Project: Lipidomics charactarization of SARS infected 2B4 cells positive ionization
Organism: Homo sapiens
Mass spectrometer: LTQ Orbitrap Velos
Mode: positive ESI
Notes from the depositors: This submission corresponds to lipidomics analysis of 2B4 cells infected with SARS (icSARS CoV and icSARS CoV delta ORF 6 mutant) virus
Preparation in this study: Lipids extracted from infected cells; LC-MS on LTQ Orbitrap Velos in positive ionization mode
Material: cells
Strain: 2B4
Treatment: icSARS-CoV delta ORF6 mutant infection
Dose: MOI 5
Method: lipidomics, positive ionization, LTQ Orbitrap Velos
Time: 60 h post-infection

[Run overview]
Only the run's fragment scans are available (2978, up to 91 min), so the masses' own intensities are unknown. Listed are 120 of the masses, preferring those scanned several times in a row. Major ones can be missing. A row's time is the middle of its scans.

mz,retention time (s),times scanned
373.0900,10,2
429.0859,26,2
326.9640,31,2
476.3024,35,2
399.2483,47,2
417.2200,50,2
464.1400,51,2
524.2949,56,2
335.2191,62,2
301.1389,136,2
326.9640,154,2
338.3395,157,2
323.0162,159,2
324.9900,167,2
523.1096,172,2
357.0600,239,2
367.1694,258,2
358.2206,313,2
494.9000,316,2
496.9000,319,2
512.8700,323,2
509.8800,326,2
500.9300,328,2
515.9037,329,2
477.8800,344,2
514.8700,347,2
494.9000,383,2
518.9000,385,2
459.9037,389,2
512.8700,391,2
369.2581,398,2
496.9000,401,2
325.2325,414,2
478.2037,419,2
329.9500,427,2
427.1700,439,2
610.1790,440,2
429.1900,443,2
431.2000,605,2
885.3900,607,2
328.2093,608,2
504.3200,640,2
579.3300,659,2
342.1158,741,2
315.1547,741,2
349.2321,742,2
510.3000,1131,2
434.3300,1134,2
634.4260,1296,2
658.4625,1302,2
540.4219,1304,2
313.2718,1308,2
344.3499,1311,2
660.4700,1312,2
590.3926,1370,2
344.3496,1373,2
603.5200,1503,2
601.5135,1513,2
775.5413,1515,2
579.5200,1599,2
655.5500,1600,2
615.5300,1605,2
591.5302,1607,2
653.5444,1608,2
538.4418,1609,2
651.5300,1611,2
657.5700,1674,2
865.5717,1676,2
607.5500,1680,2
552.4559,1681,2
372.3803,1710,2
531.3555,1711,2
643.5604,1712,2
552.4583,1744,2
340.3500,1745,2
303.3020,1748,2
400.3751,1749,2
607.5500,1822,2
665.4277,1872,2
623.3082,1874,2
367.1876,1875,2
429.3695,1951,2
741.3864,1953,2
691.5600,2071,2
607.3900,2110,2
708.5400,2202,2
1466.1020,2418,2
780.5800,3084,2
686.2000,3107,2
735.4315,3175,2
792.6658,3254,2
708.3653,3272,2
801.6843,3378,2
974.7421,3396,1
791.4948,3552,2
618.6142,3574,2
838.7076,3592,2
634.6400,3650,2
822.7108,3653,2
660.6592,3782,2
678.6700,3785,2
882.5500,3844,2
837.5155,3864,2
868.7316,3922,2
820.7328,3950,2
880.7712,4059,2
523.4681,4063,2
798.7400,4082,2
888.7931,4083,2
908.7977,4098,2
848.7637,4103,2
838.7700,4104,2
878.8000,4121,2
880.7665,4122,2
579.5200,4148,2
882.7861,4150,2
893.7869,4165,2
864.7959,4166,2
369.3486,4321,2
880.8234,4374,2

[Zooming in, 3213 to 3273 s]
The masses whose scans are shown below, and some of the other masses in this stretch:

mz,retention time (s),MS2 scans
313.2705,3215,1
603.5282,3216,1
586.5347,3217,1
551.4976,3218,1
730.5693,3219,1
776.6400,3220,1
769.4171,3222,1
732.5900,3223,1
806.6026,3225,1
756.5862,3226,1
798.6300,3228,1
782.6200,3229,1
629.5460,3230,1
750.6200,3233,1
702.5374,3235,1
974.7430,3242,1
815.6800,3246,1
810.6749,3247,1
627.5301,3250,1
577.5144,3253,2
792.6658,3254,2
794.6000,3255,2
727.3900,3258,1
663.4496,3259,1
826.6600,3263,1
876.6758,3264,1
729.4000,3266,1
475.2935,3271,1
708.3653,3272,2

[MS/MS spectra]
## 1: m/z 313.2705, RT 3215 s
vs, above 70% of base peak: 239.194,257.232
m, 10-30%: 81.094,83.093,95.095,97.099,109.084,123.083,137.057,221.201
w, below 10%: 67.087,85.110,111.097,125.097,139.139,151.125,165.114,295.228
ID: Best ion formula, uncertain: C19H37O3+. This scan alone may not settle the call. Much of the strong signal is not assigned to this ion.

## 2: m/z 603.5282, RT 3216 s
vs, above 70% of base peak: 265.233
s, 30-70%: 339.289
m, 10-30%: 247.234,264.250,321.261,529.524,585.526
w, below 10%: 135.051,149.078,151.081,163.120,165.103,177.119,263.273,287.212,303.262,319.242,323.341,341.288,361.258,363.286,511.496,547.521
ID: Best ion formula, uncertain: C39H71O4+. This scan alone may not settle the call.

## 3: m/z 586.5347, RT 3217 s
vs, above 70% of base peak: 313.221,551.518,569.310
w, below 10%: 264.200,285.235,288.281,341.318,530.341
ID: Best ion formula, uncertain: C35H72NO5+. This scan alone may not settle the call. Much of the strong signal is not assigned to this ion.

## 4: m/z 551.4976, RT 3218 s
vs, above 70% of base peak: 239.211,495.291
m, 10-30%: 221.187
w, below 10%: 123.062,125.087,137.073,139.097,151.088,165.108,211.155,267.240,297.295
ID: Best ion formula, uncertain: C35H67O4+. This scan alone may not settle the call.

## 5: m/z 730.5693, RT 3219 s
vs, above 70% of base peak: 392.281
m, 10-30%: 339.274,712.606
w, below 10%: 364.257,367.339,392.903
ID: The ion is C41H81NO7P+. Estimated probability 0.96. Class: Glycerophospholipids.

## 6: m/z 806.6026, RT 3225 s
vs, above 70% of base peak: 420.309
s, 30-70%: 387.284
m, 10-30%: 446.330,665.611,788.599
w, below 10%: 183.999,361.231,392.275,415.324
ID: Best ion formula, uncertain: C47H85NO7P+. This scan alone may not settle the call. Estimated probability 0.69.
Fragment ions:
- 420.309 = C25H42NO4+

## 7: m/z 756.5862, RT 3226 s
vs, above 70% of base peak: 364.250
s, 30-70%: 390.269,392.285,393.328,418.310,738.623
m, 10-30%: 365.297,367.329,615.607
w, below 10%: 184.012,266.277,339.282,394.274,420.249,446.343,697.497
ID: The ion is C43H83NO7P+.

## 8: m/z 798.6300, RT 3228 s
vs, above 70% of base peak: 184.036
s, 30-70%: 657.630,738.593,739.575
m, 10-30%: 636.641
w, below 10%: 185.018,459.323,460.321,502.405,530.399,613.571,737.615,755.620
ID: Best ion formula, uncertain: C46H89NO7P+.
Fragment ions:
- 184.036 = C4H11NO5P+
- 636.641 = C45H82N+

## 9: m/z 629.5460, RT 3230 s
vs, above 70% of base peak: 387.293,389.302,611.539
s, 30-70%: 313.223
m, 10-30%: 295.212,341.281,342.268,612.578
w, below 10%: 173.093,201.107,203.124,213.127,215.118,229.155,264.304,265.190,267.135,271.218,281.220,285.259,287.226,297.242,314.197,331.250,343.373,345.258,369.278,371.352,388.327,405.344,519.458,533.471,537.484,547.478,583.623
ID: Best ion formula, uncertain: C41H73O4+.

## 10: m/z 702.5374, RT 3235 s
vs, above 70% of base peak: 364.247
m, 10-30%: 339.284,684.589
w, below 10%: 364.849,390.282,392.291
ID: The ion is C39H77NO7P+.

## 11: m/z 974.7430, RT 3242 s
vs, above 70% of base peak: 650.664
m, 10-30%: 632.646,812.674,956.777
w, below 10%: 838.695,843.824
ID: Best ion formula, uncertain: C54H104NO13+. This scan alone may not settle the call.

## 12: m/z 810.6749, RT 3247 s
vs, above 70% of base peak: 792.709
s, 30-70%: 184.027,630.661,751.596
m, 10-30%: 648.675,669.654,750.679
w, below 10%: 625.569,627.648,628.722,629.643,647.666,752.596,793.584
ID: Best ion formula, uncertain: C48H92NO8+. This scan alone may not settle the call. Much of the strong signal is not assigned to this ion.

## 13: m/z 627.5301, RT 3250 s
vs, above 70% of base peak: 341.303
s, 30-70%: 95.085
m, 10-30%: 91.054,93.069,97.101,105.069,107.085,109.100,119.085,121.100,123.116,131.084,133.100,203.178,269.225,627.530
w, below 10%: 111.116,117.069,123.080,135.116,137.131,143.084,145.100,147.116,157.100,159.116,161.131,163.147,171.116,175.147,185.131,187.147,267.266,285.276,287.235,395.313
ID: Likely formula C41H72O5 ([M+H-H2O]+, ion C41H71O4+). Estimated probability 0.95. Class: Glycerolipids.
Fragment ions:
- 91.054 = C7H7+
- 93.069 = C7H9+
- 95.085 = C7H11+
- 97.101 = C7H13+
- 105.069 = C8H9+
- 107.085 = C8H11+
- 109.100 = C8H13+
- 111.116 = C8H15+
- 117.069 = C9H9+
- 119.085 = C9H11+
- 121.100 = C9H13+
- 123.080 = C8H11O+
- 123.116 = C9H15+
- 131.084 = C10H11+
- 133.100 = C10H13+
- 135.116 = C10H15+
- 143.084 = C11H11+
- 145.100 = C11H13+
- 147.116 = C11H15+
- 157.100 = C12H13+
- 161.131 = C12H17+
- 171.116 = C13H15+
- 175.147 = C13H19+
- 203.178 = C15H23+
- 267.266 = C18H35O+
- 269.225 = C20H29+
- 341.303 = C21H41O3+
- 395.313 = C24H43O4+
- 627.530 = precursor

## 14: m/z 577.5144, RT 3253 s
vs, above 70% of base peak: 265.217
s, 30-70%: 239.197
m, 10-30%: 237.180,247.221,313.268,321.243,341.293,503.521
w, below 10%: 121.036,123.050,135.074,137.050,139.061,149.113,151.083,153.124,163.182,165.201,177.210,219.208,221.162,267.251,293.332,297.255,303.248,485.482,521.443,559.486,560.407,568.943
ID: Best ion formula, uncertain: C37H69O4+. This scan alone may not settle the call.

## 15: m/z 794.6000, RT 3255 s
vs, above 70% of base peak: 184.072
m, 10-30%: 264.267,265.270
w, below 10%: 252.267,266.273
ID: Lipid: PC O-38:5 (C46H84NO7P, [M+H]+). Only the total of carbons and double bonds is known.
Fragment ions:
- 184.072 = C5H15NO4P+
- 264.267 = C18H34N+

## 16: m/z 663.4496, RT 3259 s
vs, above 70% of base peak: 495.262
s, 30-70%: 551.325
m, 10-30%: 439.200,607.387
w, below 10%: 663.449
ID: Neutral formula C42H63O4P ([M+H]+); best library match Tris(2,4-di-tert-butylphenyl)phosphate, SMILES CC(C)(C)c1ccc(OP(=O)(Oc2ccc(C(C)(C)C)cc2C(C)(C)C)Oc2ccc(C(C)(C)C)cc2C(C)(C)C)c(C(C)(C)C)c1. (Organic acids and derivatives > Organic phosphoric acids and derivatives).
Fragment ions:
- 439.200 = C26H32O4P+
- 495.262 = C30H40O4P+ loss of C12H24
- 551.325 = C34H48O4P+ loss of C8H16
- 607.387 = C38H56O4P+ loss of C4H8
- 663.449 = precursor

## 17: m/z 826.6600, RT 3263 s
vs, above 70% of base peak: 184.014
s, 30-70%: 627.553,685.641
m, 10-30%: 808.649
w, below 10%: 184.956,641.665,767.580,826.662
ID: Precursor loses H2O to 808.649, C2H8NO4P to 685.641.

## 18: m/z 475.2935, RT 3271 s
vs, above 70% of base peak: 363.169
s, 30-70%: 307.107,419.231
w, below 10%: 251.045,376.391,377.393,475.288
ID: Likely formula C28H43O4P ([M+H]+, ion C28H44O4P+). Estimated probability 0.98. Class: Organic phosphoric acids and derivatives.
Chance of each structure for C28H43O4P [M+H]+:
- bis(2,4-ditert-butylphenyl) hydrogen phosphate, CC(C)(C)c1ccc(OP(=O)(O)Oc2ccc(C(C)(C)C)cc2C(C)(C)C)c(C(C)(C)C)c1 0.35
- something else 0.65
Fragment ions:
- 251.045 = C12H12O4P+
- 307.107 = C16H20O4P+ loss of C12H24
- 363.169 = C20H28O4P+ loss of C8H16
- 419.231 = C24H36O4P+ loss of C4H8
- 475.288 = precursor

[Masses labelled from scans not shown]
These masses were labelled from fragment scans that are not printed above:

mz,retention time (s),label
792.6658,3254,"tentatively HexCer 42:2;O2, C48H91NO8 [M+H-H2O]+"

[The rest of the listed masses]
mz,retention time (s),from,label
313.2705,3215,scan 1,tentatively C19H37O3+ (the spectrum may be mixed)
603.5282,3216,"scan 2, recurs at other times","tentatively C39H71O4+ (perhaps background, or a peak's tail)"
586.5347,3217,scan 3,tentatively C35H72NO5+ (the spectrum may be mixed)
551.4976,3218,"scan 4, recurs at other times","tentatively C35H67O4+ (perhaps background, or a peak's tail)"
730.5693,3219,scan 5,C41H81NO7P+
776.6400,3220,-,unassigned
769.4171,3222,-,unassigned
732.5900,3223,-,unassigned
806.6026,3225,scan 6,tentatively C47H85NO7P+
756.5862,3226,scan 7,probably C43H83NO7P+
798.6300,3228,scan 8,tentatively C46H89NO7P+
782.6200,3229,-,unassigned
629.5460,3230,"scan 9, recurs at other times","tentatively C41H73O4+ (perhaps background, or a peak's tail)"
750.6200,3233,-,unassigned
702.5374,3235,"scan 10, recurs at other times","probably C39H77NO7P+ (perhaps background, or a peak's tail)"
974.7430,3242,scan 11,tentatively C54H104NO13+
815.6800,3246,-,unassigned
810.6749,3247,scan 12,tentatively C48H92NO8+ (the spectrum may be mixed)
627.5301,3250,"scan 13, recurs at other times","probably C41H72O5 [M+H-H2O]+ (perhaps background, or a peak's tail)"
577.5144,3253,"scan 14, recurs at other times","tentatively C37H69O4+ (perhaps background, or a peak's tail)"
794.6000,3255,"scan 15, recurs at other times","PC O-38:5, C46H84NO7P [M+H]+ (perhaps background, or a peak's tail)"
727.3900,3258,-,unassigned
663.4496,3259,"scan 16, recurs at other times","putatively Tris(2,4-di-tert-butylphenyl)phosphate, C42H63O4P [M+H]+, usually a lab contaminant (perhaps background, or a peak's tail)"
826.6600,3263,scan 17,unassigned
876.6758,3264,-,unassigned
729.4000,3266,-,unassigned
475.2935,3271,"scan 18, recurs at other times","probably C28H43O4P [M+H]+ (perhaps background, or a peak's tail)"
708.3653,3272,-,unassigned